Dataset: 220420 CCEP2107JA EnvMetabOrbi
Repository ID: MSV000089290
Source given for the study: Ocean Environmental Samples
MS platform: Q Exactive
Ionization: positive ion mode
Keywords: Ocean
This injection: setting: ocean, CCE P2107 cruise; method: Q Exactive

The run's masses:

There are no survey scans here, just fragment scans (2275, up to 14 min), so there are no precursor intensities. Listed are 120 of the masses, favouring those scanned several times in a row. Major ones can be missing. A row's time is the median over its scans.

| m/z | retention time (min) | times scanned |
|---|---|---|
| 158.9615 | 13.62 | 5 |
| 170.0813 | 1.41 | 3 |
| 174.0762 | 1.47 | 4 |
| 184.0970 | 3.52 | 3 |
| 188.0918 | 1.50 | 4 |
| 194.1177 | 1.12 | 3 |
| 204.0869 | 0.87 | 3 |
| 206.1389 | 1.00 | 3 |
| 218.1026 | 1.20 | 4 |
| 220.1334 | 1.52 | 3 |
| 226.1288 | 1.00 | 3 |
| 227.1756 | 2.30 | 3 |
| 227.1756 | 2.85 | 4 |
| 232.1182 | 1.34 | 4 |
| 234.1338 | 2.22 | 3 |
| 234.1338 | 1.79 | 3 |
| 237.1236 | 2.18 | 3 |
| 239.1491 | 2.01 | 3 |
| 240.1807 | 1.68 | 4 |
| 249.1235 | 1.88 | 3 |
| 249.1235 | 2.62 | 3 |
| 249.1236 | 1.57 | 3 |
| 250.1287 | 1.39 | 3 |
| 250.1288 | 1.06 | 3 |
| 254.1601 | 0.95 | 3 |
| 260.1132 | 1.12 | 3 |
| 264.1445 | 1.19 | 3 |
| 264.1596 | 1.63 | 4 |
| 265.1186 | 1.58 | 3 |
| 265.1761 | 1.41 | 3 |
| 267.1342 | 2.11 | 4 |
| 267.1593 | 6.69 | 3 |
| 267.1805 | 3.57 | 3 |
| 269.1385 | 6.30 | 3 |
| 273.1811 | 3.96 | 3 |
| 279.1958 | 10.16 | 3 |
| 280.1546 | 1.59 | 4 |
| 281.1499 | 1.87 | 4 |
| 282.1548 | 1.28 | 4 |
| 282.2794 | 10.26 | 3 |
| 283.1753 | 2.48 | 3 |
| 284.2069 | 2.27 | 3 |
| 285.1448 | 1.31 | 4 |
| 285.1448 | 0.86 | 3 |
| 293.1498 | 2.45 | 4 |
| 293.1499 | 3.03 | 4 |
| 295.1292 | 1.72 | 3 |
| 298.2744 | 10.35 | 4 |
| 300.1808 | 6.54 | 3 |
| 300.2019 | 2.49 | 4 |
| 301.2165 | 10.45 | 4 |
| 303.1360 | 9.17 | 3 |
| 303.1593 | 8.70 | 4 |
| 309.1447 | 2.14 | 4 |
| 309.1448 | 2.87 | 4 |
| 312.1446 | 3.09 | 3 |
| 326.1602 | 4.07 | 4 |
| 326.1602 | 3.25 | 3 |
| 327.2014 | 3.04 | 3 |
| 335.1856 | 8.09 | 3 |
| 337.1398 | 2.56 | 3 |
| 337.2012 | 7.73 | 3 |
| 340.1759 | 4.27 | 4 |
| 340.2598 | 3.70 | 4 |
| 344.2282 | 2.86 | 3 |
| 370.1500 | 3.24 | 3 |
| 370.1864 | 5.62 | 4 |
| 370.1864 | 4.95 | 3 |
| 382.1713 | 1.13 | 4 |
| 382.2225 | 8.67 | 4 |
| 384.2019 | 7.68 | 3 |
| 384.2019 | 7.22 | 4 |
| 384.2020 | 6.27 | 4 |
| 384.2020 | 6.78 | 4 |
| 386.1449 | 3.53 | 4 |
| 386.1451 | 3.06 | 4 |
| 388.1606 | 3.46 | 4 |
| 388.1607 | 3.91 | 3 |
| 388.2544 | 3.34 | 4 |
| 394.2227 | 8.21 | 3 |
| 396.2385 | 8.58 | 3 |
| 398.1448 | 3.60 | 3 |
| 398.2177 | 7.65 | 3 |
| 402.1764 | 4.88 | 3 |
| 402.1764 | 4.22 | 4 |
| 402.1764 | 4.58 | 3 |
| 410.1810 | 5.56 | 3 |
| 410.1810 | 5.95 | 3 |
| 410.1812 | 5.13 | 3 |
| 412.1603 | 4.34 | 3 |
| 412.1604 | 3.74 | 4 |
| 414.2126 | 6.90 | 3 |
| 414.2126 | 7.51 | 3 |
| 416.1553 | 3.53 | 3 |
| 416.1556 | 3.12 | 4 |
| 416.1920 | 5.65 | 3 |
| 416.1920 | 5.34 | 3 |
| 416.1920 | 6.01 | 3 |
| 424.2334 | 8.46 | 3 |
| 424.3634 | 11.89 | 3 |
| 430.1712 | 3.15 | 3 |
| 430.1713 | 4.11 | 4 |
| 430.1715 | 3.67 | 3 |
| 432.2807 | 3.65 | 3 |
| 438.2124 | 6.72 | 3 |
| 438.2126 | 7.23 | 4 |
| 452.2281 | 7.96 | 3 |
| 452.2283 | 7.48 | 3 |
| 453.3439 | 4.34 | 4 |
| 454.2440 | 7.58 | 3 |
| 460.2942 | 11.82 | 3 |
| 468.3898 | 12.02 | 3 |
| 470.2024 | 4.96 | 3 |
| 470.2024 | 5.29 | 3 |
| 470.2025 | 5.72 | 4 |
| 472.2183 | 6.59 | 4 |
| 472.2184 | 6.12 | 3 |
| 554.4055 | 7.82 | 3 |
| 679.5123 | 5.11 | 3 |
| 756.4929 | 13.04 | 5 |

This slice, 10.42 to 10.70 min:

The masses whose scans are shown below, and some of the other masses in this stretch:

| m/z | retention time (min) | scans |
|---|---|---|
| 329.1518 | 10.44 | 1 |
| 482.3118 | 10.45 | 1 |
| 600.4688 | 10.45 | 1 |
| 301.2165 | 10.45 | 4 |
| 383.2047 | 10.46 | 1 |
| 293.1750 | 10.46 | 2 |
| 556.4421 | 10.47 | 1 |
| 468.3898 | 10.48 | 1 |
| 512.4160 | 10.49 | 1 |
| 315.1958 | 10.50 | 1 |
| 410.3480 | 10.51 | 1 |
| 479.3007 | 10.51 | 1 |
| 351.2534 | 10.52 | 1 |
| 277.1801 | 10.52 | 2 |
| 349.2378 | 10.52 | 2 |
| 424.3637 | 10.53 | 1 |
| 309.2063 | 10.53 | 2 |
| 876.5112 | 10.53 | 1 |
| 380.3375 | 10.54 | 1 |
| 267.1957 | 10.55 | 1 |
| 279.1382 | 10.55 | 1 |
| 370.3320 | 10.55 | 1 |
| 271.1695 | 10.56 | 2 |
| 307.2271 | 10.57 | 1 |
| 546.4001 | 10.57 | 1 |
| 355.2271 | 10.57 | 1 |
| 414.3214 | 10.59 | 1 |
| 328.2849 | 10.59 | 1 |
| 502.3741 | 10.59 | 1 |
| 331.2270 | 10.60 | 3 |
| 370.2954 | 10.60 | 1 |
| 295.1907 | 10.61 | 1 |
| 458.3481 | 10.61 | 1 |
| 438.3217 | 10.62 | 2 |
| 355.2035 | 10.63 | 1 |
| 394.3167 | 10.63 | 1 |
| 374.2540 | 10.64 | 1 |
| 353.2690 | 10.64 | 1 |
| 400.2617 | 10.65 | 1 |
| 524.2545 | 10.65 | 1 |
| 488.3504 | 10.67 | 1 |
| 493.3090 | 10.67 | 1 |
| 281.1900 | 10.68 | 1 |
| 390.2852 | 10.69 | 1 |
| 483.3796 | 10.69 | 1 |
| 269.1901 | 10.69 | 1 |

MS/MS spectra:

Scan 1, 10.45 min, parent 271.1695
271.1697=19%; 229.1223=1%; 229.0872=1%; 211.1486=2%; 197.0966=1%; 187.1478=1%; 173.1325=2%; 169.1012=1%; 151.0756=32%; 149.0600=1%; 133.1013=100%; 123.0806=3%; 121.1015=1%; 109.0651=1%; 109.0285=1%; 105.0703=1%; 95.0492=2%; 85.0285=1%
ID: Ion formula C18H23O2+; adduct and structure open.
Peaks: 133.1013 C10H13+ | 151.0756 C9H11O2+ | 271.1697 C18H23O2+ (precursor)

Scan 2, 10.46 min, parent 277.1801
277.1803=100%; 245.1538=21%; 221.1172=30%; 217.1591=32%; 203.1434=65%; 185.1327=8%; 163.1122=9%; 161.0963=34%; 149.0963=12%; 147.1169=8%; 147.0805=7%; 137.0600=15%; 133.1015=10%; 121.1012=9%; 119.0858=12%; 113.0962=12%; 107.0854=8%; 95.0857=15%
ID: Ion formula C17H25O3+; adduct and structure open.
Peaks: 95.0857 C7H11+ | 107.0854 C8H11+ | 113.0962 C7H13O+ | 119.0858 C9H11+ | 121.1012 C9H13+ | 133.1015 C10H13+ | 137.0600 C8H9O2+ | 147.0805 C10H11O+ | 147.1169 C11H15+ | 149.0963 C10H13O+ | 161.0963 C11H13O+ | 163.1122 C11H15O+ | 185.1327 C14H17+ (loss of C3H8O3) | 203.1434 C14H19O+ (loss of C3H6O2) | 217.1591 C15H21O+ (loss of C2H4O2) | 221.1172 C13H17O3+ (loss of C4H8) | 245.1538 C16H21O2+ (loss of CH4O) | 277.1803 C17H25O3+ (precursor)

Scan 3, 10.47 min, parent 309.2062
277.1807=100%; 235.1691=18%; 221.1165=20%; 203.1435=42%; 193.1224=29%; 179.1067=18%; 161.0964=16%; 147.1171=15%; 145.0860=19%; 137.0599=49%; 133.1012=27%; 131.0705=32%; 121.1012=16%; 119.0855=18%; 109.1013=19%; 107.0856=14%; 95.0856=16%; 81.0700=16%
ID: Ion formula C18H29O4+; adduct and structure open.
Peaks: 81.0700 C6H9+ | 95.0856 C7H11+ | 107.0856 C8H11+ | 109.1013 C8H13+ | 119.0855 C9H11+ | 121.1012 C9H13+ | 131.0705 C6H11O3+ | 133.1012 C10H13+ | 137.0599 C8H9O2+ | 145.0860 C7H13O3+ | 147.1171 C11H15+ | 161.0964 C11H13O+ | 179.1067 C11H15O2+ | 193.1224 C12H17O2+ | 203.1435 C14H19O+ | 235.1691 C15H23O2+ (loss of C3H6O2) | 277.1807 C17H25O3+ (loss of CH4O)

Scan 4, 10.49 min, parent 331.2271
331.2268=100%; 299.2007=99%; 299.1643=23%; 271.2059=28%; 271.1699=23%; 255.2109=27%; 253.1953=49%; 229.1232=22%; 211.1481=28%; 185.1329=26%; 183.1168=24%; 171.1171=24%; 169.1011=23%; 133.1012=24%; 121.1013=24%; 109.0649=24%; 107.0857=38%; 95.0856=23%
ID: Ion formula C21H31O3+; adduct and structure open.
Peaks: 95.0856 C7H11+ | 107.0857 C8H11+ | 109.0649 C7H9O+ | 121.1013 C9H13+ | 133.1012 C10H13+ | 169.1011 C13H13+ | 171.1171 C13H15+ | 183.1168 C14H15+ | 185.1329 C14H17+ | 211.1481 C16H19+ | 229.1232 C15H17O2+ | 253.1953 C19H25+ (loss of C2H6O3) | 255.2109 C19H27+ (loss of C2H4O3) | 271.1699 C18H23O2+ (loss of C3H8O) | 271.2059 C19H27O+ (loss of C2H4O2) | 299.2007 C20H27O2+ (loss of CH4O) | 331.2268 C21H31O3+ (precursor)

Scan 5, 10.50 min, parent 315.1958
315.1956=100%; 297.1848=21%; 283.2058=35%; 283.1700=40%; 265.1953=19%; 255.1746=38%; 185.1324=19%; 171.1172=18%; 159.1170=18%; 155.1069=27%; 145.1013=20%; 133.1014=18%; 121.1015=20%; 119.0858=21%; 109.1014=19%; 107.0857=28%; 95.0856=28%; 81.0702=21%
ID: Ion formula C20H27O3+; adduct and structure open.
Chance of each structure: 4-Oxoretinoic acid, CC(C=CC1=C(C)C(=O)CCC1(C)C)=CC=CC(C)=CC(=O)O as [M+H]+ (0.25) | COC(=O)C=C1C=C2CCC3C(C)(C(=O)O)CCCC3(C)C2CC1 as [M+H-H2O]+ (0.04) | none of these (0.71)
Peaks: 81.0702 C6H9+ | 95.0856 C7H11+ | 107.0857 C8H11+ | 109.1014 C8H13+ | 119.0858 C9H11+ | 121.1015 C9H13+ | 133.1014 C10H13+ | 145.1013 C11H13+ | 155.1069 C9H15O2+ | 159.1170 C12H15+ | 171.1172 C13H15+ | 185.1324 C14H17+ | 255.1746 C18H23O+ (loss of C2H4O2) | 283.1700 C19H23O2+ (loss of CH4O) | 297.1848 C20H25O2+ (loss of H2O) | 315.1956 C20H27O3+ (precursor)

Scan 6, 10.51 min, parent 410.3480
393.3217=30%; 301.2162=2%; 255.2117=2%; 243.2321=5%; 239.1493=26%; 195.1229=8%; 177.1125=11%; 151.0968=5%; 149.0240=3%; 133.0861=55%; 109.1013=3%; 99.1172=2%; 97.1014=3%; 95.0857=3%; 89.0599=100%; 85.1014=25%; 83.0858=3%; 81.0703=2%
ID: Tentatively 2-[2-[2-[2-(2-undecoxyethoxy)ethoxy]ethoxy]ethoxy]ethanol, CCCCCCCCCCCOCCOCCOCCOCCOCCO or a related isomer (C21H44O6, [M+NH4]+). Class: Organooxygen compounds.
Peaks: 85.1014 C6H13+ | 151.0968 C6H15O4+ | 195.1229 C8H19O5+ | 239.1493 C10H23O6+ | 393.3217 C21H45O6+ (loss of NH3)

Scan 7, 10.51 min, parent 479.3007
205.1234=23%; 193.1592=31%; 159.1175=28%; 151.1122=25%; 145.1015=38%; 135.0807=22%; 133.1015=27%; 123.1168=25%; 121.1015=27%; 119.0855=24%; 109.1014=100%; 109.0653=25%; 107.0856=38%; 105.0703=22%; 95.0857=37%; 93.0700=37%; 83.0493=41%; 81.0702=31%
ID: Ion formula C27H43O7+; adduct and structure open.
Peaks: 81.0702 C6H9+ | 83.0493 C5H7O+ | 93.0700 C7H9+ | 95.0857 C7H11+ | 105.0703 C8H9+ | 107.0856 C8H11+ | 109.0653 C7H9O+ | 109.1014 C8H13+ | 119.0855 C9H11+ | 121.1015 C9H13+ | 123.1168 C9H15+ | 133.1015 C10H13+ | 135.0807 C9H11O+ | 145.1015 C11H13+ | 151.1122 C10H15O+ | 159.1175 C12H15+ | 193.1592 C13H21O+ | 205.1234 C13H17O2+

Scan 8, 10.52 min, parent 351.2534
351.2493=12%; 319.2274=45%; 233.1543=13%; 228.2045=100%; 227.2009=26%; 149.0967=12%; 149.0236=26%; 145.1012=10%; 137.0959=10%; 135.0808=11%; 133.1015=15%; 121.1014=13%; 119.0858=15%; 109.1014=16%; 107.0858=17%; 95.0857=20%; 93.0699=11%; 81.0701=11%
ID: C21H35O4+; most likely C21H34O4 as [M+H]+. No structure assigned.
Peaks: 81.0701 C6H9+ | 93.0699 C7H9+ | 95.0857 C7H11+ | 107.0858 C8H11+ | 109.1014 C8H13+ | 119.0858 C9H11+ | 121.1014 C9H13+ | 133.1015 C10H13+ | 135.0808 C9H11O+ | 137.0959 C9H13O+ | 145.1012 C11H13+ | 149.0236 C8H5O3+ | 149.0967 C10H13O+ | 227.2009 C14H27O2+ | 233.1543 C15H21O2+ | 319.2274 C20H31O3+ (loss of CH4O) | 351.2493 C21H35O4+ (precursor)

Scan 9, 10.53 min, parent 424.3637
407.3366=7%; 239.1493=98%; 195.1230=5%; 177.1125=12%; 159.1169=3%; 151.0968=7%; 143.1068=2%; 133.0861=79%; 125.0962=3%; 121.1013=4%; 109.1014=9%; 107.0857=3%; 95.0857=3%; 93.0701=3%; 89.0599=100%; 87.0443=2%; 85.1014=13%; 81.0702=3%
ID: [M+NH4]+ of C22H46O6: Laureth-5, CCCCCCCCCCCCOCCOCCOCCOCCOCCO, or an isomer much like it. Class: Organooxygen compounds.
Chance of each structure for C22H46O6 [M+NH4]+: Laureth-5, CCCCCCCCCCCCOCCOCCOCCOCCOCCO (0.39) | none of these (0.61)
Peaks: 85.1014 C6H13+ | 109.1014 C8H13+ | 151.0968 C6H15O4+ | 195.1230 C8H19O5+ | 239.1493 C10H23O6+ | 407.3366 C22H47O6+ (loss of NH3)

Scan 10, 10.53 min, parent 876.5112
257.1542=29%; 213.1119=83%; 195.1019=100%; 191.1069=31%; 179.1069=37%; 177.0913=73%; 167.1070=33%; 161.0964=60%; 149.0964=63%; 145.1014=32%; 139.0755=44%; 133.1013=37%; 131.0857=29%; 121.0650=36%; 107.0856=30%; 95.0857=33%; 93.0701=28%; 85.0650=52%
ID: Tentatively CC1=CC(C)CC2(C)CCC(O2)C23CCC(C)(CC(O2)C2OC(C)(CC2=O)C2OC4(CCCC(O4)C(C)C(=O)OC4CC(C5(O)OCCC(C)C5O)OC4C=C1)CCC2O)O3 or a related isomer (C47H70O14, [M+NH4]+).
Peaks: 85.0650 C5H9O+ | 93.0701 C7H9+ | 95.0857 C7H11+ | 107.0856 C8H11+ | 121.0650 C8H9O+ | 131.0857 C10H11+ | 133.1013 C10H13+ | 139.0755 C8H11O2+ | 145.1014 C11H13+ | 149.0964 C10H13O+ | 161.0964 C11H13O+ | 167.1070 C10H15O2+ | 177.0913 C11H13O2+ | 179.1069 C11H15O2+ | 191.1069 C12H15O2+ | 195.1019 C11H15O3+ | 213.1119 C11H17O4+ | 257.1542 C17H21O2+

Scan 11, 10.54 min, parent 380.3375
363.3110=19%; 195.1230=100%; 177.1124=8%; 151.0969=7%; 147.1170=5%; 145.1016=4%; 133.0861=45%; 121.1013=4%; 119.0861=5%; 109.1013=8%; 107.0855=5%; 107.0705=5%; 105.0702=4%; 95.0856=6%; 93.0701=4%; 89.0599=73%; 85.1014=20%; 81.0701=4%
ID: Likely 3,6,9,12-Tetraoxatetracosan-1-ol, CCCCCCCCCCCCOCCOCCOCCOCCO or a close isomer (C20H42O5, [M+NH4]+). Class: Organooxygen compounds.
Chance of each structure for C20H42O5 [M+NH4]+: 3,6,9,12-Tetraoxatetracosan-1-ol, CCCCCCCCCCCCOCCOCCOCCOCCO (0.40) | 2-[2-[2-[2-(3-methylundecoxy)ethoxy]ethoxy]ethoxy]ethanol, CCCCCCCCC(C)CCOCCOCCOCCOCCO (0.06) | none of these (0.54)
Peaks: 81.0701 C6H9+ | 85.1014 C6H13+ | 93.0701 C7H9+ | 95.0856 C7H11+ | 105.0702 C8H9+ | 107.0705 C4H11O3+ | 107.0855 C8H11+ | 109.1013 C8H13+ | 119.0861 C9H11+ | 121.1013 C9H13+ | 145.1016 C11H13+ | 147.1170 C11H15+ | 151.0969 C6H15O4+ | 195.1230 C8H19O5+ | 363.3110 C20H43O5+ (loss of NH3)

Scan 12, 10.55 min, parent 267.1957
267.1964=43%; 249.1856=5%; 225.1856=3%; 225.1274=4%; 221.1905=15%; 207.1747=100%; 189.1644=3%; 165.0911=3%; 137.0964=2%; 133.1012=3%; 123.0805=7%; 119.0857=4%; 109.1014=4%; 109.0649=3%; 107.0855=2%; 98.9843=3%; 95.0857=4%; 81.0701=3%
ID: Ion formula C16H27O3+; adduct and structure open.
Peaks: 95.0857 C7H11+ | 123.0805 C8H11O+ | 207.1747 C14H23O+ (loss of C2H4O2) | 221.1905 C15H25O+ (loss of CH2O2) | 249.1856 C16H25O2+ (loss of H2O) | 267.1964 C16H27O3+ (precursor)

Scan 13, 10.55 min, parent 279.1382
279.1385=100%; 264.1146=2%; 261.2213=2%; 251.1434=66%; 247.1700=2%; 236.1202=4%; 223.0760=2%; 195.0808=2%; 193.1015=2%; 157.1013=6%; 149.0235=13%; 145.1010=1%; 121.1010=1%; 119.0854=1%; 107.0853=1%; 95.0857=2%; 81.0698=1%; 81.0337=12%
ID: Best ion formula, uncertain: C19H19O2+.
Peaks: 81.0337 C5H5O+ | 157.1013 C12H13+ | 251.1434 C18H19O+ (loss of CO) | 279.1385 C19H19O2+ (precursor)

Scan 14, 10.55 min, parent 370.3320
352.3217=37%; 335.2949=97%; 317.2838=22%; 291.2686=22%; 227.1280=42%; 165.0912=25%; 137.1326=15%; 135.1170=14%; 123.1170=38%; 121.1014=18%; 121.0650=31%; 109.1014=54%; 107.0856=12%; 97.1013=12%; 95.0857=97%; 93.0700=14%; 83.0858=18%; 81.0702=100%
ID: Ion formula C22H44NO3+; adduct and structure open.
Peaks: 81.0702 C6H9+ | 83.0858 C6H11+ | 93.0700 C7H9+ | 95.0857 C7H11+ | 97.1013 C7H13+ | 107.0856 C8H11+ | 109.1014 C8H13+ | 121.0650 C8H9O+ | 121.1014 C9H13+ | 123.1170 C9H15+ | 135.1170 C10H15+ | 137.1326 C10H17+ | 165.0912 C10H13O2+ | 291.2686 C20H35O+ | 317.2838 C22H37O+ (loss of 2 H2O + NH3) | 335.2949 C22H39O2+ (loss of H2O + NH3) | 352.3217 C22H42NO2+ (loss of H2O)

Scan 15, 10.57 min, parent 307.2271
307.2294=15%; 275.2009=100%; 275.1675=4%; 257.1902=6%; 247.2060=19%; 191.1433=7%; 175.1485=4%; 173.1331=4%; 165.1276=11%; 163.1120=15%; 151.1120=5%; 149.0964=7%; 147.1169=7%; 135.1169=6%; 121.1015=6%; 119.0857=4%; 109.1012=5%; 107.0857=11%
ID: C19H31O3+; most likely C19H30O3 as [M+H]+. No structure assigned.
Peaks: 107.0857 C8H11+ | 109.1012 C8H13+ | 119.0857 C9H11+ | 121.1015 C9H13+ | 135.1169 C10H15+ | 147.1169 C11H15+ | 149.0964 C10H13O+ | 151.1120 C10H15O+ | 163.1120 C11H15O+ | 165.1276 C11H17O+ | 173.1331 C13H17+ | 191.1433 C13H19O+ | 247.2060 C17H27O+ (loss of C2H4O2) | 257.1902 C18H25O+ | 275.2009 C18H27O2+ (loss of CH4O) | 307.2294 C19H31O3+ (precursor)

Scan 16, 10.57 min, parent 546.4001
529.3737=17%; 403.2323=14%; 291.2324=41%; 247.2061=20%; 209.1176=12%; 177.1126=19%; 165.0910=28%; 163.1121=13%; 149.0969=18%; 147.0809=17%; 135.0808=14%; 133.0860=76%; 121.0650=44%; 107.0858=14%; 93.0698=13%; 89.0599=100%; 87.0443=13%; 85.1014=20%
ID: Tentatively CCCCCCCCCc1ccc(OCCOCCOCCOCCOCCOCCOCCO)cc1 or a related isomer (C29H52O8, [M+NH4]+).
Chance of each structure for C29H52O8 [M+NH4]+: CCCCCCCCCc1ccc(OCCOCCOCCOCCOCCOCCOCCO)cc1 (0.23) | CCCCCCC(C)(C)c1ccc(OCCOCCOCCOCCOCCOCCOCCO)cc1 (0.11) | CCCCCCCCCc1ccccc1OCCOCCOCCOCCOCCOCCOCCO (0.05) | CCC(C)CCC(CC)c1ccc(OCCOCCOCCOCCOCCOCCOCCO)cc1 (0.04) | none of these (0.57)
Peaks: 85.1014 C6H13+ | 87.0443 C4H7O2+ | 93.0698 C7H9+ | 107.0858 C8H11+ | 121.0650 C8H9O+ | 135.0808 C9H11O+ | 147.0809 C10H11O+ | 149.0969 C10H13O+ | 163.1121 C11H15O+ | 165.0910 C10H13O2+ | 209.1176 C12H17O3+ | 247.2061 C17H27O+ | 291.2324 C19H31O2+ | 403.2323 C20H35O8+ | 529.3737 C29H53O8+ (loss of NH3)

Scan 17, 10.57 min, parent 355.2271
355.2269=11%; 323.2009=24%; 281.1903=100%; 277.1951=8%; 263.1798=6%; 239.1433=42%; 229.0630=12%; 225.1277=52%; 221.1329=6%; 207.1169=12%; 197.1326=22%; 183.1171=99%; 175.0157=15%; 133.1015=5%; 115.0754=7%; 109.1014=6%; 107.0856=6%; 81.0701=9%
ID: Ion formula C23H31O3+; adduct and structure open.
Peaks: 81.0701 C6H9+ | 107.0856 C8H11+ | 109.1014 C8H13+ | 115.0754 C6H11O2+ | 133.1015 C10H13+ | 183.1171 C14H15+ | 197.1326 C15H17+ | 207.1169 C16H15+ | 221.1329 C17H17+ | 225.1277 C16H17O+ | 239.1433 C17H19O+ | 263.1798 C20H23+ (loss of C3H8O3) | 277.1951 C21H25+ (loss of C2H6O3) | 281.1903 C20H25O+ (loss of C3H6O2) | 323.2009 C22H27O2+ (loss of CH4O) | 355.2269 C23H31O3+ (precursor)

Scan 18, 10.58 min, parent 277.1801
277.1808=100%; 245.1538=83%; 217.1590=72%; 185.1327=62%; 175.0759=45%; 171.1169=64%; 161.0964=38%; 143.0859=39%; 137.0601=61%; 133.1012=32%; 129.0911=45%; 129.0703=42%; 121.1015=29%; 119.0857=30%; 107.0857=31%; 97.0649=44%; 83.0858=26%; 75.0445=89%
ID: Ion formula C17H25O3+; adduct and structure open.
Peaks: 75.0445 C3H7O2+ | 83.0858 C6H11+ | 97.0649 C6H9O+ | 107.0857 C8H11+ | 119.0857 C9H11+ | 121.1015 C9H13+ | 129.0703 C10H9+ | 129.0911 C7H13O2+ | 133.1012 C10H13+ | 137.0601 C8H9O2+ | 143.0859 C11H11+ | 161.0964 C11H13O+ | 171.1169 C13H15+ | 175.0759 C11H11O2+ | 185.1327 C14H17+ (loss of C3H8O3) | 217.1590 C15H21O+ (loss of C2H4O2) | 245.1538 C16H21O2+ (loss of CH4O) | 277.1808 C17H25O3+ (precursor)

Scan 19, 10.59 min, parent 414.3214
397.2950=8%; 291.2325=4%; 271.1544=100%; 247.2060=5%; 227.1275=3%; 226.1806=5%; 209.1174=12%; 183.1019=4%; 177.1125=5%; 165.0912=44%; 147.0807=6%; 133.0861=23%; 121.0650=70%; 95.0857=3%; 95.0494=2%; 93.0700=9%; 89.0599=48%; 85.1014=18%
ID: C23H44NO5+; most likely C23H40O5 as [M+NH4]+. No structure assigned.
Peaks: 85.1014 C6H13+ | 93.0700 C7H9+ | 121.0650 C8H9O+ | 147.0807 C10H11O+ | 165.0912 C10H13O2+ | 183.1019 C10H15O3+ | 209.1174 C12H17O3+ | 226.1806 C13H24NO2+ | 271.1544 C14H23O5+ | 397.2950 C23H41O5+ (loss of NH3)

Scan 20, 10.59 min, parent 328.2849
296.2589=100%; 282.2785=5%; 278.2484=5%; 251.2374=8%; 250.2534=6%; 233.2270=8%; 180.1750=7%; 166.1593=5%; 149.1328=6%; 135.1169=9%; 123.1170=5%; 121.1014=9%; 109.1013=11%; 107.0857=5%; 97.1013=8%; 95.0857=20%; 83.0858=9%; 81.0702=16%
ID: C19H38NO3+; most likely C19H37NO3 as [M+H]+. No structure assigned.
Peaks: 81.0702 C6H9+ | 83.0858 C6H11+ | 95.0857 C7H11+ | 97.1013 C7H13+ | 107.0857 C8H11+ | 109.1013 C8H13+ | 121.1014 C9H13+ | 123.1170 C9H15+ | 135.1169 C10H15+ | 149.1328 C11H17+ | 166.1593 C11H20N+ | 180.1750 C12H22N+ | 233.2270 C17H29+ | 250.2534 C17H32N+ (loss of C2H6O3) | 251.2374 C17H31O+ (loss of C2H7NO2) | 278.2484 C18H32NO+ | 296.2589 C18H34NO2+ (loss of CH4O)

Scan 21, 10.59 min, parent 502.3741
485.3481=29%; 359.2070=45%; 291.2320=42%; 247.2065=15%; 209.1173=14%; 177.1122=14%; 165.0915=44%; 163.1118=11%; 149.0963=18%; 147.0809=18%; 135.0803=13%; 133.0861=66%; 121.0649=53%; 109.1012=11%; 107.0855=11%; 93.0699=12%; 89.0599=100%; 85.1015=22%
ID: Tentatively CCCCCCCCCc1ccc(OCCOCCOCCOCCOCCOCCO)cc1 or a related isomer (C27H48O7, [M+NH4]+).
Peaks: 85.1015 C6H13+ | 93.0699 C7H9+ | 107.0855 C8H11+ | 109.1012 C8H13+ | 121.0649 C8H9O+ | 135.0803 C9H11O+ | 147.0809 C10H11O+ | 149.0963 C10H13O+ | 163.1118 C11H15O+ | 165.0915 C10H13O2+ | 209.1173 C12H17O3+ | 247.2065 C17H27O+ | 359.2070 C18H31O7+ | 485.3481 C27H49O7+ (loss of NH3)

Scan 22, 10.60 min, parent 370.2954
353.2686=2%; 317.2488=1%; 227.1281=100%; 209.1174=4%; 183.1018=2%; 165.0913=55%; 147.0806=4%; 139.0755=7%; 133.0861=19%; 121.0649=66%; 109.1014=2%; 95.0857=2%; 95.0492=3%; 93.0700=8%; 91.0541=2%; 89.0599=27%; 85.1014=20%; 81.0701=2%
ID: C21H40NO4+; most likely C21H36O4 as [M+NH4]+. No structure assigned. Class: Phenol ethers.
Chance of each structure for C21H36O4 [M+NH4]+: CCCCCCC(C)(C)c1ccc(OCCOCCOCCO)cc1 (0.29) | none of these (0.71)
Peaks: 85.1014 C6H13+ | 93.0700 C7H9+ | 121.0649 C8H9O+ | 139.0755 C8H11O2+ | 165.0913 C10H13O2+ | 227.1281 C12H19O4+

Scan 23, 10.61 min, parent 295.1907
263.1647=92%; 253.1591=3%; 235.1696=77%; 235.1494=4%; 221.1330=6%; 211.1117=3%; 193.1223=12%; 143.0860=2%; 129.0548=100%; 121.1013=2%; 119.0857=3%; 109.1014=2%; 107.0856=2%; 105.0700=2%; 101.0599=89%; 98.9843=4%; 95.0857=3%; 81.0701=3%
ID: C17H27O4+; most likely C17H26O4 as [M+H]+. No structure assigned.
Peaks: 101.0599 C5H9O2+ | 129.0548 C6H9O3+ | 193.1223 C12H17O2+ | 235.1696 C15H23O2+ (loss of C2H4O2) | 263.1647 C16H23O3+ (loss of CH4O)

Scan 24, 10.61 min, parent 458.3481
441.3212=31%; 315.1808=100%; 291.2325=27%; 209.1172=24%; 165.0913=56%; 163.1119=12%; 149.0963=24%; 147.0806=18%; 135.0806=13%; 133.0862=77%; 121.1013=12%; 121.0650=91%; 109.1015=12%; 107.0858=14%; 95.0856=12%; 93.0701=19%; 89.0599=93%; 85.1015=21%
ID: C25H48NO6+; most likely C25H44O6 as [M+NH4]+. No structure assigned. Class: Benzene and substituted derivatives.
Chance of each structure for C25H44O6 [M+NH4]+: CCCCCCC(C)(C)c1ccc(OCCOCCOCCOCCOCCO)cc1 (0.28) | CCCCCCCCCc1ccc(OCCOCCOCCOCCOCCO)cc1 (0.14) | none of these (0.58)
Peaks: 85.1015 C6H13+ | 93.0701 C7H9+ | 95.0856 C7H11+ | 107.0858 C8H11+ | 109.1015 C8H13+ | 121.0650 C8H9O+ | 121.1013 C9H13+ | 135.0806 C9H11O+ | 147.0806 C10H11O+ | 149.0963 C10H13O+ | 163.1119 C11H15O+ | 165.0913 C10H13O2+ | 209.1172 C12H17O3+ | 315.1808 C16H27O6+ | 441.3212 C25H45O6+ (loss of NH3)

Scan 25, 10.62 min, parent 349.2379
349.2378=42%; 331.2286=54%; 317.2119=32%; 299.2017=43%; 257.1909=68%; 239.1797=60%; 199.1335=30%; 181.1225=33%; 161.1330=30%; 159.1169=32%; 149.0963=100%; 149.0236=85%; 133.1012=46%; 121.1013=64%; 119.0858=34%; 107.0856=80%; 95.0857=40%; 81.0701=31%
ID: Ion formula C21H33O4+; adduct and structure open.
Peaks: 81.0701 C6H9+ | 95.0857 C7H11+ | 107.0856 C8H11+ | 119.0858 C9H11+ | 121.1013 C9H13+ | 133.1012 C10H13+ | 149.0236 C8H5O3+ | 149.0963 C10H13O+ | 159.1169 C12H15+ | 161.1330 C12H17+ | 181.1225 C11H17O2+ | 199.1335 C11H19O3+ | 239.1797 C18H23+ | 257.1909 C18H25O+ (loss of C3H8O3) | 299.2017 C20H27O2+ | 317.2119 C20H29O3+ (loss of CH4O) | 349.2378 C21H33O4+ (precursor)

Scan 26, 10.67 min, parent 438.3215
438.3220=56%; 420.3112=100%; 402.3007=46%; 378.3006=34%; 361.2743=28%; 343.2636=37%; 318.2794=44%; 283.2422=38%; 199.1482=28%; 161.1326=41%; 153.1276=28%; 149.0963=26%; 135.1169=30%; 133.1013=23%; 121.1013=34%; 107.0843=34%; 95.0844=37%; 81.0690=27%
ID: Ion formula C25H44NO5+; adduct and structure open.
Peaks: 81.0690 C6H9+ | 121.1013 C9H13+ | 133.1013 C10H13+ | 135.1169 C10H15+ | 149.0963 C10H13O+ | 153.1276 C10H17O+ | 161.1326 C12H17+ | 199.1482 C15H19+ | 318.2794 C21H36NO+ | 343.2636 C23H35O2+ | 361.2743 C23H37O3+ (loss of C2H7NO2) | 378.3006 C23H40NO3+ (loss of C2H4O2) | 402.3007 C25H40NO3+ (loss of 2 H2O) | 420.3112 C25H42NO4+ (loss of H2O) | 438.3220 C25H44NO5+ (precursor)

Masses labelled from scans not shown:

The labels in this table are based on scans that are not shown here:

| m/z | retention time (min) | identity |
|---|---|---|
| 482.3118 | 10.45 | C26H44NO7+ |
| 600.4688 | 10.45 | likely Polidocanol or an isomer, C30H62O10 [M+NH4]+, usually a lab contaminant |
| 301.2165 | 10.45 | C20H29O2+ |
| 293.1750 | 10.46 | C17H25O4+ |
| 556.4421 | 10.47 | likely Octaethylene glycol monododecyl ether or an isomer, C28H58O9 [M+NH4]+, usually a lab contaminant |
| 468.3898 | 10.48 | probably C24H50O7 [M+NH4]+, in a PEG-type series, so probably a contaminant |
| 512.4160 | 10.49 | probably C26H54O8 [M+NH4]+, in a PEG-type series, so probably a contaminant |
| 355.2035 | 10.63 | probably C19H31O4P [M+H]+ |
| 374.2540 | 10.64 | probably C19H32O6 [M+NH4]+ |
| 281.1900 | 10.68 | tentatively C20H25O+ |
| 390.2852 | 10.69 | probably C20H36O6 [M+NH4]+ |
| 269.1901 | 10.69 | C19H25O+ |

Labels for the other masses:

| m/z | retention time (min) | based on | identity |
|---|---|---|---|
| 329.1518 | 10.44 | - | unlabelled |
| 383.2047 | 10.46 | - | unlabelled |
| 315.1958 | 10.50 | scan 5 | C20H27O3+ |
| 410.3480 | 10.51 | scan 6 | tentatively 2-[2-[2-[2-(2-undecoxyethoxy)ethoxy]ethoxy]ethoxy]ethanol or an isomer, C21H44O6 [M+NH4]+, usually a lab contaminant |
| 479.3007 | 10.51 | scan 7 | C27H43O7+ |
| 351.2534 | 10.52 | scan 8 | probably C21H34O4 [M+H]+ |
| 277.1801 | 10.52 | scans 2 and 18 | C17H25O3+ |
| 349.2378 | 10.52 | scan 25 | C21H33O4+ |
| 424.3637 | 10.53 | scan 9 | Laureth-5 or an isomer, C22H46O6 [M+NH4]+, usually a lab contaminant |
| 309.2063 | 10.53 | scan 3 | C18H29O4+ |
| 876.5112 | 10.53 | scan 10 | tentatively CC1=CC(C)CC2(C)CCC(O2)C23CCC(C)(CC(O2)C2OC(C)(CC2=O)C2OC4(CCCC(O4)C(C)C(=O)OC4CC(C5(O)OCCC(C)C5O)OC4C=C1)CCC2O)O3 or an isomer, C47H70O14 [M+NH4]+ |
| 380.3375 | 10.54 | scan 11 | likely 3,6,9,12-Tetraoxatetracosan-1-ol or an isomer, C20H42O5 [M+NH4]+, usually a lab contaminant |
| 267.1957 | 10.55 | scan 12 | C16H27O3+ |
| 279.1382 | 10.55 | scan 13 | tentatively C19H19O2+ |
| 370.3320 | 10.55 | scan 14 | C22H44NO3+ |
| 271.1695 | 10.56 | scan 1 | C18H23O2+ |
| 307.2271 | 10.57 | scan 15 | probably C19H30O3 [M+H]+ |
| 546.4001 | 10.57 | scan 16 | tentatively CCCCCCCCCc1ccc(OCCOCCOCCOCCOCCOCCOCCO)cc1 or an isomer, C29H52O8 [M+NH4]+, usually a lab contaminant |
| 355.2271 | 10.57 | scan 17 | C23H31O3+ |
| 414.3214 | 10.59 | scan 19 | probably C23H40O5 [M+NH4]+, in a PEG-type series, so probably a contaminant |
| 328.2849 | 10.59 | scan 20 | probably C19H37NO3 [M+H]+ |
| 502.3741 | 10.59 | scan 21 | tentatively CCCCCCCCCc1ccc(OCCOCCOCCOCCOCCOCCO)cc1 or an isomer, C27H48O7 [M+NH4]+, usually a lab contaminant |
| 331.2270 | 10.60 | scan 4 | C21H31O3+ |
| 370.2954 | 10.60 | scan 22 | probably C21H36O4 [M+NH4]+, in a PEG-type series, so probably a contaminant |
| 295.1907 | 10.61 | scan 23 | probably C17H26O4 [M+H]+ |
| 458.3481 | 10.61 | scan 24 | probably C25H44O6 [M+NH4]+, in a PEG-type series, so probably a contaminant |
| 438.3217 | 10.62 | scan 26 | C25H44NO5+ |
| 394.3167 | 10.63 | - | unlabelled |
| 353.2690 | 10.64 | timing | probably [M+H]+ of the molecule that gives 370.2954 (C21H36O4), in a PEG-type series, so probably a contaminant |
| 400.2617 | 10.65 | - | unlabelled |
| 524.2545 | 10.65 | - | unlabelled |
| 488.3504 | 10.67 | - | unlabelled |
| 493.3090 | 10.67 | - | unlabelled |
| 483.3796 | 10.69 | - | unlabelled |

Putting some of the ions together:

- At 10.60 min, 2 masses probably come from one molecule, C21H36O4, in a PEG-type series, so probably a contaminant: 370.2954 [M+NH4]+ and 353.2690 [M+H]+.